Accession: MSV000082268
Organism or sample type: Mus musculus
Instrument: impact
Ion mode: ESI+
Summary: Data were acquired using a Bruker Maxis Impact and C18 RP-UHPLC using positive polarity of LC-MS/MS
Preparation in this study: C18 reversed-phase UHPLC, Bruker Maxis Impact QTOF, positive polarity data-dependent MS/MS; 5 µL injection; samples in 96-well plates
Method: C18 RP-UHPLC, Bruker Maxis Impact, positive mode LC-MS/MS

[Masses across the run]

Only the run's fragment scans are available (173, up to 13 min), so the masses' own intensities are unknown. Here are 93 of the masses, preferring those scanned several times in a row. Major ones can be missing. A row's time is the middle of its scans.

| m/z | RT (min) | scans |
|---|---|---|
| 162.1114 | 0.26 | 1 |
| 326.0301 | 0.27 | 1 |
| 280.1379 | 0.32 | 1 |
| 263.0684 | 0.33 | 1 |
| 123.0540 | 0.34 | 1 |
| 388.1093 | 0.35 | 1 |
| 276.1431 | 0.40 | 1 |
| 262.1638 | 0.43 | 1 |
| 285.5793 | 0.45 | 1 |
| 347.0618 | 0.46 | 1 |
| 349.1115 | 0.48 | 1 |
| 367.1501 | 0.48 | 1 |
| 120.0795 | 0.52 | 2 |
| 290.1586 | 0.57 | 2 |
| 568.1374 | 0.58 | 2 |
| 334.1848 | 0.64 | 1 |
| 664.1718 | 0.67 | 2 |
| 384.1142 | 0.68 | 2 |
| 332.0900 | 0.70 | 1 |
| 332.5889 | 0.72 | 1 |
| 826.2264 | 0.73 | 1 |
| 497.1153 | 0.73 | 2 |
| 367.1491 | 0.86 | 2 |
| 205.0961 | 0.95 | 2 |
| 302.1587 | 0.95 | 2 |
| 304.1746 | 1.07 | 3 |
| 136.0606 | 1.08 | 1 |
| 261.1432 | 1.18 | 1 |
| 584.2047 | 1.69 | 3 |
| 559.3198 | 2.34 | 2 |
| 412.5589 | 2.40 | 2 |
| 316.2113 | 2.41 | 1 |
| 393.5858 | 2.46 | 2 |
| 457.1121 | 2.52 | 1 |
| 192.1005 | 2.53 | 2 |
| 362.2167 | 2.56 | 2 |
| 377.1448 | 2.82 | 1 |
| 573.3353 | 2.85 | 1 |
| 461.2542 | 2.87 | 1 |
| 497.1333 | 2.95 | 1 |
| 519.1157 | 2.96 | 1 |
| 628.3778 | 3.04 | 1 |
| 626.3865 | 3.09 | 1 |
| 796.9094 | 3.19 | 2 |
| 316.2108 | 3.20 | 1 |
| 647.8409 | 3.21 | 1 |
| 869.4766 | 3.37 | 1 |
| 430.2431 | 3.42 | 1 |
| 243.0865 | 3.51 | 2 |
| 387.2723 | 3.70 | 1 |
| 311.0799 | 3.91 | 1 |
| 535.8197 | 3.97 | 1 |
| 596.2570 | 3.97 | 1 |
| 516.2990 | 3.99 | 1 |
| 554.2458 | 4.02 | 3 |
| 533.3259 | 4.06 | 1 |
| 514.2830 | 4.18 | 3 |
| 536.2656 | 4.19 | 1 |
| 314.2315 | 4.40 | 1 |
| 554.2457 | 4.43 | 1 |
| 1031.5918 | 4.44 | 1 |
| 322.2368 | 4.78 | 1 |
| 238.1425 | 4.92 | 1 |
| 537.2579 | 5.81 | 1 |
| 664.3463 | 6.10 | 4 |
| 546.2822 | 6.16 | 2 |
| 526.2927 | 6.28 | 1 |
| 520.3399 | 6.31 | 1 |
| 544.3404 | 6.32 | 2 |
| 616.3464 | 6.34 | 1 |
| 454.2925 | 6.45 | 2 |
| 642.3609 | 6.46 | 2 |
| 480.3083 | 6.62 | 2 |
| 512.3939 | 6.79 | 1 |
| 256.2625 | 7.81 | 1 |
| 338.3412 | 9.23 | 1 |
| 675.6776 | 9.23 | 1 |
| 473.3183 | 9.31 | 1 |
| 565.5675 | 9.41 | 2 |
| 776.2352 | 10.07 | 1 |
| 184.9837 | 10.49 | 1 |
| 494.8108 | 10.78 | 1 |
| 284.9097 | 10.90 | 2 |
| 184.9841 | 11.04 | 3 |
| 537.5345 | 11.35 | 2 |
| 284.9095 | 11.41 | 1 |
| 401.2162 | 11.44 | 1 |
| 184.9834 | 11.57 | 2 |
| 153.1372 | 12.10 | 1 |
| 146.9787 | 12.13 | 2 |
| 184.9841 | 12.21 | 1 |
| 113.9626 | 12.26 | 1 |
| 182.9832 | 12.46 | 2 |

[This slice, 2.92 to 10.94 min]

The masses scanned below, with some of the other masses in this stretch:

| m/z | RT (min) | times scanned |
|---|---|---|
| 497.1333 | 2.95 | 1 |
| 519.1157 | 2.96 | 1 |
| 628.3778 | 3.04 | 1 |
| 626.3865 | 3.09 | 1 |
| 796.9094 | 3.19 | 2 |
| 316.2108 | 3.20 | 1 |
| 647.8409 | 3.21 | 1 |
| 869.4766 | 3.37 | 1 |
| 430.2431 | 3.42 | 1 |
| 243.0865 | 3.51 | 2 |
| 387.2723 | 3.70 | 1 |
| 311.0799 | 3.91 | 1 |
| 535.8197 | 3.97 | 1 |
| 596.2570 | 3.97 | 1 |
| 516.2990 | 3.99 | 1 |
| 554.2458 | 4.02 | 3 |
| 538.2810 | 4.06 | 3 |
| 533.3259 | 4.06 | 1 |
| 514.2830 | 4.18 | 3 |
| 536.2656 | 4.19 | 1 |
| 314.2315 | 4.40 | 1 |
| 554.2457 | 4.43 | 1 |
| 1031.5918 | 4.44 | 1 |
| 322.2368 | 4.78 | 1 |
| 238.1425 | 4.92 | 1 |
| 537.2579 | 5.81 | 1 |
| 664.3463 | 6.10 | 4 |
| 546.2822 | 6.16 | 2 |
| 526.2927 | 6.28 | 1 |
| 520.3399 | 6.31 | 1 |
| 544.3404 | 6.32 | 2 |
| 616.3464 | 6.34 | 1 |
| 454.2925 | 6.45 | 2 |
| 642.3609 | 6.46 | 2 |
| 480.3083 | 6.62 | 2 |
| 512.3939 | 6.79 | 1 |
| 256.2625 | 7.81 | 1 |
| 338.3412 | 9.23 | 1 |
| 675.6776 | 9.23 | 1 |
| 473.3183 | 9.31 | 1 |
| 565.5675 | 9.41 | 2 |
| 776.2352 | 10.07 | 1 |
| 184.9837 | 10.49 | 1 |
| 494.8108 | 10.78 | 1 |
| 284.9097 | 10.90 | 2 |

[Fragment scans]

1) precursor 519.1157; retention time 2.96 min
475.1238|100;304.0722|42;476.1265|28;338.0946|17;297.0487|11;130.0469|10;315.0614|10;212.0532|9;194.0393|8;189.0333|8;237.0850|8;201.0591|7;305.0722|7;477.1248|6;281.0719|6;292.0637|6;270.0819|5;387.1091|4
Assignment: Likely formula C20H24N4O9S ([M+Na]+, ion C20H24N4NaO9S+). This ion alone may not settle the call.
Annotated peaks:
130.0469 = C3H9NNaO3+
212.0532 = C9H10NO5+
475.1238 = C19H24N4NaO7S+

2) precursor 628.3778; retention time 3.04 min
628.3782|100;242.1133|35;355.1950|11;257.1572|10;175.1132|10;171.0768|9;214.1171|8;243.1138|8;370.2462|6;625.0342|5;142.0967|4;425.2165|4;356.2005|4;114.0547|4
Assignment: Likely formula C27H49N9O8 ([M+H]+, ion C27H50N9O8+).
Annotated peaks:
114.0547 = C5H8NO2+
142.0967 = C6H12N3O+
214.1171 = C9H16N3O3+
355.1950 = C16H27N4O5+
628.3782 = C27H50N9O8+ precursor

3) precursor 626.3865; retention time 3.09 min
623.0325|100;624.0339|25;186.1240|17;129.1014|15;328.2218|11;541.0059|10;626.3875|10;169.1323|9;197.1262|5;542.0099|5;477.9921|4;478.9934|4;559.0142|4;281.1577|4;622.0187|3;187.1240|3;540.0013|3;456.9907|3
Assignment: Likely formula C29H51N7O8 ([M+H]+, ion C29H52N7O8+). Some main peaks are unassigned, so the spectrum may be mixed.

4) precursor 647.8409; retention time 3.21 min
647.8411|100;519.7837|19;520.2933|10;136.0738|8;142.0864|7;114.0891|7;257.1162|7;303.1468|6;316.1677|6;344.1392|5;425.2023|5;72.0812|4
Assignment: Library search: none. No formula scored well. Small ions: 142.0864 C7H12NO2+, 72.0812 C4H10N+.

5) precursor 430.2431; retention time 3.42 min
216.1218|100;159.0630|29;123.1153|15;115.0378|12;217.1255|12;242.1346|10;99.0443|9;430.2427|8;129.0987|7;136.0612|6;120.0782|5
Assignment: [M+H]+ of C21H35NO8, probably COC(=O)CCC(=O)OCCN1C(C)(C)CC(OC(=O)CCC(=O)OC)CC1(C)C. Class: Carboxylic acids and derivatives.
Annotated peaks:
99.0443 = C5H7O2+
115.0378 = C5H7O3+ (*C(=O)CCC(=O)OC)
123.1153 = C9H15+
159.0630 = C7H11O4+ (*CCOC(=O)CCC(=O)OC)
216.1218 = C10H18NO4+
242.1346 = C12H20NO4+
430.2427 = C21H36NO8+ precursor
Structure candidates for C21H35NO8 [M+H]+, most likely first:
COC(=O)CCC(=O)OCCN1C(C)(C)CC(OC(=O)CCC(=O)OC)CC1(C)C: 0.77
none of these: 0.23

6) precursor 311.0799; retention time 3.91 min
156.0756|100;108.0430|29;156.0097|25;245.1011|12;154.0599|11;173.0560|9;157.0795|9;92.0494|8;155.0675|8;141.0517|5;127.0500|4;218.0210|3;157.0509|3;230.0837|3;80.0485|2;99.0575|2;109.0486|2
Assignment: [M+H]+ of C12H14N4O4S, probably Sulfadimethoxine, COc1cc(NS(=O)(=O)c2ccc(N)cc2)nc(OC)n1. Class: Benzene and substituted derivatives.
Annotated peaks:
92.0494 = C6H6N+ (*c1ccc(N)cc1)
108.0430 = C6H6NO+
154.0599 = C6H8N3O2+ (*Nc1cc(OC)nc(OC)n1)
156.0097 = C6H6NO2S+ (*S(=O)(=O)c1ccc(N)cc1)
156.0756 = C6H10N3O2+ (*Nc1cc(OC)nc(OC)n1)
245.1011 = C12H13N4O2+
Structure candidates for C12H14N4O4S [M+H]+, most likely first:
Sulfadimethoxine, COc1cc(NS(=O)(=O)c2ccc(N)cc2)nc(OC)n1: 0.78
sulphamoprine, COc1cc(OC)nc(NS(=O)(=O)c2ccc(N)cc2)n1: 0.09
Sulfadoxine, COc1ncnc(NS(=O)(=O)c2ccc(N)cc2)c1OC: 0.05
none of these: 0.08

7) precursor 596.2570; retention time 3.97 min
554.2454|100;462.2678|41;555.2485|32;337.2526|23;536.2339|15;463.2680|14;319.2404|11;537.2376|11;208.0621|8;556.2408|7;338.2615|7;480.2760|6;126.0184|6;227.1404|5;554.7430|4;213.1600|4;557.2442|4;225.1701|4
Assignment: Likely formula C26H45NO10S2 ([M+H]+, ion C26H46NO10S2+). Class: Steroids and steroid derivatives.
Annotated peaks:
126.0184 = C5H4NO3+
208.0621 = C7H14NO4S+
227.1404 = C16H19O+
463.2680 = C23H43O7S+
536.2339 = C24H42NO8S2+
554.2454 = C24H44NO9S2+
Structure candidates for C26H45NO10S2 [M+H]+, most likely first:
3-Sulfocholyltaurine, CC(CCC(=O)NCCS(=O)(=O)O)C1CCC2C3C(O)CC4CC(OS(=O)(=O)O)CCC4(C)C3CC(O)C12C: 0.45
CC(CCC(=O)NCCS(=O)(=O)O)C1CCC2C3C(OS(=O)(=O)O)CC4CC(O)CCC4(C)C3CC(O)C12C: 0.07
none of these: 0.48

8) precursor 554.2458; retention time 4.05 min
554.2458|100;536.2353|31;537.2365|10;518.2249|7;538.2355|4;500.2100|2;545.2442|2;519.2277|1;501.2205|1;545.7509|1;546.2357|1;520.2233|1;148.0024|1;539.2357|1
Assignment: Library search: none. Candidate ion formulas, none certain: C27H37N3NaO8+, score 0.22.

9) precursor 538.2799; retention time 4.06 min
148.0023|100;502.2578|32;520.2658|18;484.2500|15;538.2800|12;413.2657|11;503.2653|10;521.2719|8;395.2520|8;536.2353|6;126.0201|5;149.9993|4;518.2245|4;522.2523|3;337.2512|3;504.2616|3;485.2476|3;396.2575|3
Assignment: Likely formula C26H45NO7S ([M+Na]+, ion C26H45NNaO7S+). Class: Steroids and steroid derivatives.
Annotated peaks:
126.0201 = C2H8NO3S+
520.2658 = C26H43NNaO6S+
538.2800 = C26H45NNaO7S+ precursor

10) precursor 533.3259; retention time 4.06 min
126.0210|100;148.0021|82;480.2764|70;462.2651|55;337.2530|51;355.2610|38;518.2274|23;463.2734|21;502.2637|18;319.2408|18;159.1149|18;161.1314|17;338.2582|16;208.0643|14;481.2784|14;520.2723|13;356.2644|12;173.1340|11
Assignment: Elutes with scan 9, and the two masses fit one molecule, C26H45NO7S, as [M+Na]+ there and [M+NH4]+ here. Likely taurohyocholic acid, CC(CCC(=O)NCCS(=O)(=O)O)C1CCC2C3C(O)C(O)C4CC(O)CCC4(C)C3CCC12C or a close isomer (C26H45NO7S, [M+NH4]+). Class: Steroids and steroid derivatives.
Annotated peaks:
126.0210 = C2H8NO3S+
159.1149 = C12H15+
161.1314 = C12H17+
173.1340 = C10H21S+
462.2651 = C26H40NO4S+
480.2764 = C26H42NO5S+
Structure candidates for C26H45NO7S [M+NH4]+, most likely first:
taurohyocholic acid, CC(CCC(=O)NCCS(=O)(=O)O)C1CCC2C3C(O)C(O)C4CC(O)CCC4(C)C3CCC12C: 0.18
CC(CCC(=O)NCCS(=O)(=O)O)C1CCC2C3(O)CCC4CC(O)CCC4(C)C3CC(O)C12C: 0.06
none of these: 0.76

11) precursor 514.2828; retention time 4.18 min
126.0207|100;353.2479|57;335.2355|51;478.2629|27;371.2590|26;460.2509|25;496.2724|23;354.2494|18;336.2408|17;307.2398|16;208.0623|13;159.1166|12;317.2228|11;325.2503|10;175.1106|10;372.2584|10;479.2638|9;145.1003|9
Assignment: [M+H]+ of C26H43NO7S; best candidate, uncertain: 7-oxo-taurodeoxycholate, CC(CCC(=O)NCCS(=O)(=O)O)C1CCC2C3C(=O)CC4CC(O)CCC4(C)C3CC(O)C12C. Class: Steroids and steroid derivatives.
Annotated peaks:
126.0207 = C2H8NO3S+
145.1003 = C11H13+
159.1166 = C12H15+
175.1106 = C12H15O+
208.0623 = C7H14NO4S+
307.2398 = C23H31+
317.2228 = C24H29+
371.2590 = C21H39O3S+
460.2509 = C26H38NO4S+
496.2724 = C26H42NO6S+
Structure candidates for C26H43NO7S [M+H]+, most likely first:
7-oxo-taurodeoxycholate, CC(CCC(=O)NCCS(=O)(=O)O)C1CCC2C3C(=O)CC4CC(O)CCC4(C)C3CC(O)C12C: 0.66
none of these: 0.34

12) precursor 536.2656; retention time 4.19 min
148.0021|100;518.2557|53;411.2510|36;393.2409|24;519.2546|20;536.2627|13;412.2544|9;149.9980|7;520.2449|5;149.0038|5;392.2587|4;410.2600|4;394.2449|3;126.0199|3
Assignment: Comes out with scan 11, and the two masses fit one molecule, C26H43NO7S, as [M+H]+ there and [M+Na]+ here. Going by this scan only: [M+Na]+ of C26H43NO7S; a weak lead is CC(CCC(=O)NCCS(=O)(=O)O)C1CCC2C3C(O)CC4CC(O)CCC4(C)C3CC(=O)C12C or something close to it. Class: Steroids and steroid derivatives.
Annotated peaks:
149.9980 = C5H5NNaOS+
536.2627 = C26H43NNaO7S+ precursor

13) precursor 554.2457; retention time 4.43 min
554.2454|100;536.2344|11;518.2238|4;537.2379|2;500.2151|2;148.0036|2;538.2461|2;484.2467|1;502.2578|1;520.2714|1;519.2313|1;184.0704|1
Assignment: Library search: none. No formula scored well. Neutral losses: H2O to 536.2344, 2 H2O to 518.2238.

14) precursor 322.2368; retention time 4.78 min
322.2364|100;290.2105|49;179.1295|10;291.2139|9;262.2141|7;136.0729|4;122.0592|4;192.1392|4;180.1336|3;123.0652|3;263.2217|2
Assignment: [M+H]+ of C19H31NO3; a weak lead is methyl 12-(5-hydroxy-6-methyl-2-pyridinyl)dodecanoate, COC(=O)CCCCCCCCCCCc1ccc(O)c(C)n1 or something close to it.
Annotated peaks:
122.0592 = C7H8NO+
262.2141 = C17H28NO+
290.2105 = C18H28NO2+
322.2364 = C19H32NO3+ precursor
Structure candidates for C19H31NO3 [M+H]+, most likely first:
methyl 12-(5-hydroxy-6-methyl-2-pyridinyl)dodecanoate, COC(=O)CCCCCCCCCCCc1ccc(O)c(C)n1: 0.27
none of these: 0.73

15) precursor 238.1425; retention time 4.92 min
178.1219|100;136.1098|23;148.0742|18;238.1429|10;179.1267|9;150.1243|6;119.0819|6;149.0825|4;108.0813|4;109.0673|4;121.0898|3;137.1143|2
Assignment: Likely formula C13H19NO3 ([M+H]+, ion C13H20NO3+).
Annotated peaks:
136.1098 = C9H14N+
148.0742 = C9H10NO+
178.1219 = C11H16NO+
238.1429 = C13H20NO3+ precursor

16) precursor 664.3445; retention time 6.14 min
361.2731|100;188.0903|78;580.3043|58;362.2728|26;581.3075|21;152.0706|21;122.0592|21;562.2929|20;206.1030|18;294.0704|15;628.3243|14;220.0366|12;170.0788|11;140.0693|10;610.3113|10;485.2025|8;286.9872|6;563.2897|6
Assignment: Likely formula C31H54NO12P ([M+H]+, ion C31H55NO12P+).
Annotated peaks:
122.0592 = C7H8NO+
140.0693 = C7H10NO2+
152.0706 = C8H10NO2+
170.0788 = C8H12NO3+
188.0903 = C8H14NO4+
294.0704 = C10H17NO7P+
610.3113 = C31H49NO9P+
Structure candidates for C31H54NO12P [M+H]+, most likely first:
CCCCCC=CCC=CCC=CCC=CCCCC(=O)OC(CO)COP(=O)(O)OCCNCC1(O)OCC(O)C(O)C1O (in silico): 0.13
CCCCCC=CCC=CCC=CCC=CCCCC(=O)OCC(O)COP(=O)(O)OCCNCC1(O)OCC(O)C(O)C1O (in silico): 0.06
none of these: 0.81

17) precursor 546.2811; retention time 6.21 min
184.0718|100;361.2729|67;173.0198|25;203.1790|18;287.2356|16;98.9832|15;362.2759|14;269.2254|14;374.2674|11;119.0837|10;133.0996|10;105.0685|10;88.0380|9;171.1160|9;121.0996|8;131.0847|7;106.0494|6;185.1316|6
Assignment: A weak lead: LPS 20:4, C26H44NO9P, [M+H]+.
Annotated peaks:
88.0380 = C3H6NO2+
98.9832 = H4O4P+
105.0685 = C8H9+
106.0494 = C3H8NO3+
119.0837 = C9H11+
121.0996 = C9H13+
131.0847 = C10H11+
133.0996 = C10H13+
171.1160 = C13H15+
173.0198 = C3H10O6P+
184.0718 = C5H15NO4P+
185.1316 = C14H17+
203.1790 = C15H23+
269.2254 = C20H29+
287.2356 = C20H31O+
361.2729 = C23H37O3+
374.2674 = C23H36NO3+

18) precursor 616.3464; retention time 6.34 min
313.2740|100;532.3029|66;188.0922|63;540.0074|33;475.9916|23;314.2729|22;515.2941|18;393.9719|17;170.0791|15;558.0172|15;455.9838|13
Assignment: Likely formula C27H54NO12P ([M+H]+, ion C27H55NO12P+). Class: Glycerophospholipids.
Annotated peaks:
170.0791 = C8H12NO3+
515.2941 = C23H48O10P+
Structure candidates for C27H54NO12P [M+H]+, most likely first:
CCCCCCCCCCCCCCCC(=O)OCC(O)COP(=O)(O)OCCNCC1(O)OCC(O)C(O)C1O: 0.41
CCCCCCCCCCCCCCCC(=O)OC(CO)COP(=O)(O)OCCNCC1(O)OCC(O)C(O)C1O: 0.13
none of these: 0.46

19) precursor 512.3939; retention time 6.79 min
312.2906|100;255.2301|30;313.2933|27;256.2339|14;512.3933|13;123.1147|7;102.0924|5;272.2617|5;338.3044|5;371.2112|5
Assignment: Ion formula probably C29H54NO6+. This scan alone may not settle the call.

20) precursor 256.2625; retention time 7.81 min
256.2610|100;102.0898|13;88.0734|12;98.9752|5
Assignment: The ion is C16H34NO+. This scan alone may not settle the call.

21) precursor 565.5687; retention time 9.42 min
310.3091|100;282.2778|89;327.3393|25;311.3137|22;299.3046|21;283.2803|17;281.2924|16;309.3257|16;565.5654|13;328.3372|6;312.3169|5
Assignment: Likely N-[2-(hexadecanoylamino)ethyl]octadecanamide, CCCCCCCCCCCCCCCCCC(=O)NCCNC(=O)CCCCCCCCCCCCCCC or a close isomer (C36H72N2O2, [M+H]+). Class: Fatty Acyls.
Annotated peaks:
281.2924 = C18H37N2+
282.2778 = C18H36NO+
299.3046 = C18H39N2O+
309.3257 = C20H41N2+
310.3091 = C20H40NO+
565.5654 = C36H73N2O2+ precursor

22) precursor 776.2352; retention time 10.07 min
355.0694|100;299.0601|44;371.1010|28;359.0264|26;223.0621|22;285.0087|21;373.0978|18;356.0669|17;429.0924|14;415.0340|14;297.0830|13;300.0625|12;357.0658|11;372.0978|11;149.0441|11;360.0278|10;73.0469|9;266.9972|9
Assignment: Likely siloxane background ion.

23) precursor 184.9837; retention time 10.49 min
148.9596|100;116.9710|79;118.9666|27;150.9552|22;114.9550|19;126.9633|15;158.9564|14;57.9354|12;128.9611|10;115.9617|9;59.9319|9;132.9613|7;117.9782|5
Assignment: Likely inorganic or metal-containing ion.

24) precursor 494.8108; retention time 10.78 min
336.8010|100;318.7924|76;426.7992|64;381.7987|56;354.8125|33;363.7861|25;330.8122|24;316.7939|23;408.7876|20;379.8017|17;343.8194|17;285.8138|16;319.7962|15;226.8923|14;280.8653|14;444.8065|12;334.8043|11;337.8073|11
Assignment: Likely inorganic or metal-containing ion.

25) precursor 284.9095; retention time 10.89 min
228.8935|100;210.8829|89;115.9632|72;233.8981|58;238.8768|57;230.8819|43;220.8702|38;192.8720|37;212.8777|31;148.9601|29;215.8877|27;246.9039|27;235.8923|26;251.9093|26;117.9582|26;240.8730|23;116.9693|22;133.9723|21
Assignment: Likely inorganic or metal-containing ion.

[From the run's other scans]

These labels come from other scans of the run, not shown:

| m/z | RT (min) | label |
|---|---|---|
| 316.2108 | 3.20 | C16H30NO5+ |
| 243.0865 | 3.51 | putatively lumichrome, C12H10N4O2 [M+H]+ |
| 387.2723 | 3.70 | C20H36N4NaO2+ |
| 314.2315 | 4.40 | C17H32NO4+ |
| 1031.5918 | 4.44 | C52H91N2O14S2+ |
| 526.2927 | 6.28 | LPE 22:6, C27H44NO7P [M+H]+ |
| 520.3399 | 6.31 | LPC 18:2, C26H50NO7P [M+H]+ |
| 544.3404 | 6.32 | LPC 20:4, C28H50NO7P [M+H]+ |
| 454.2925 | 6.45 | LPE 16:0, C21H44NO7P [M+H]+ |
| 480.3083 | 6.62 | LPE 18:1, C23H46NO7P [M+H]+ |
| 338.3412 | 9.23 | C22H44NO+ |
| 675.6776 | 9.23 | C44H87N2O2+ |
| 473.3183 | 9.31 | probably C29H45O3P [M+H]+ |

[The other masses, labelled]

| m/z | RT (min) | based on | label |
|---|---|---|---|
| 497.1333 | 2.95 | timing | probably [M+H]+ of the molecule that gives 519.1157 (C20H24N4O9S) |
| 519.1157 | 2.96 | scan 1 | probably C20H24N4O9S [M+Na]+ |
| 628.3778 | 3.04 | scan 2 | probably C27H49N9O8 [M+H]+ |
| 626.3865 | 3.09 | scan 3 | probably C29H51N7O8 [M+H]+ (the spectrum may be mixed) |
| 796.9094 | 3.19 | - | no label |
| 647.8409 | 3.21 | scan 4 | no label |
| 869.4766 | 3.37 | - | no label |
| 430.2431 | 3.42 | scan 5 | likely COC(=O)CCC(=O)OCCN1C(C)(C)CC(OC(=O)CCC(=O)OC)CC1(C)C, C21H35NO8 [M+H]+, usually a lab contaminant |
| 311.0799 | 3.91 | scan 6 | likely Sulfadimethoxine, C12H14N4O4S [M+H]+, often an added standard |
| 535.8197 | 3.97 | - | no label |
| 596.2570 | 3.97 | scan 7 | probably C26H45NO10S2 [M+H]+ |
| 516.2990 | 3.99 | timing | probably [M+H]+ of the molecule that gives 533.3259 (likely taurohyocholic acid or an isomer) |
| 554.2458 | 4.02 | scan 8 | no label |
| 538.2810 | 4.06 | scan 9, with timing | probably [M+Na]+ of the molecule that gives 533.3259 (likely taurohyocholic acid or an isomer) |
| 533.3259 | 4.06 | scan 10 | likely taurohyocholic acid or an isomer, C26H45NO7S [M+NH4]+ |
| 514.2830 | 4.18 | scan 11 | tentatively 7-oxo-taurodeoxycholate, C26H43NO7S [M+H]+ |
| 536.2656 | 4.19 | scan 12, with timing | tentatively CC(CCC(=O)NCCS(=O)(=O)O)C1CCC2C3C(O)CC4CC(O)CCC4(C)C3CC(=O)C12C or an isomer, C26H43NO7S [M+Na]+, though it may just be [M+Na]+ of the molecule that gives 514.2830 (tentatively 7-oxo-taurodeoxycholate) |
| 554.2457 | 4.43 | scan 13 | no label |
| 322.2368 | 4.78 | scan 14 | tentatively methyl 12-(5-hydroxy-6-methyl-2-pyridinyl)dodecanoate or an isomer, C19H31NO3 [M+H]+ |
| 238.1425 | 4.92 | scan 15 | probably C13H19NO3 [M+H]+ |
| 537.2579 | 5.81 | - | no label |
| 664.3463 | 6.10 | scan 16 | probably C31H54NO12P [M+H]+ |
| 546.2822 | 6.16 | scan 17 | tentatively LPS 20:4, C26H44NO9P [M+H]+ |
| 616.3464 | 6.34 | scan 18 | probably C27H54NO12P [M+H]+ |
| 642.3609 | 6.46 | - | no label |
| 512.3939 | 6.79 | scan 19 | tentatively C29H54NO6+ |
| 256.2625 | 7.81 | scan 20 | probably C16H34NO+ |
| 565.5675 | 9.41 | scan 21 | likely N-[2-(hexadecanoylamino)ethyl]octadecanamide or an isomer, C36H72N2O2 [M+H]+, usually a lab contaminant |
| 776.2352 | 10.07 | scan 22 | probably a siloxane background ion |
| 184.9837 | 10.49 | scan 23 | probably an inorganic or metal-containing ion |
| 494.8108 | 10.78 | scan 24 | probably an inorganic or metal-containing ion |
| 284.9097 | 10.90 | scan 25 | probably an inorganic or metal-containing ion |

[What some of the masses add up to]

- At 2.96 min, 2 masses probably come from one molecule, C20H24N4O9S: 519.1157 [M+Na]+ and 497.1333 [M+H]+.
- At 4.06 min, 3 masses probably come from one molecule, likely taurohyocholic acid or an isomer (C26H45NO7S): 533.3259 [M+NH4]+, 516.2990 [M+H]+ and 538.2810 [M+Na]+.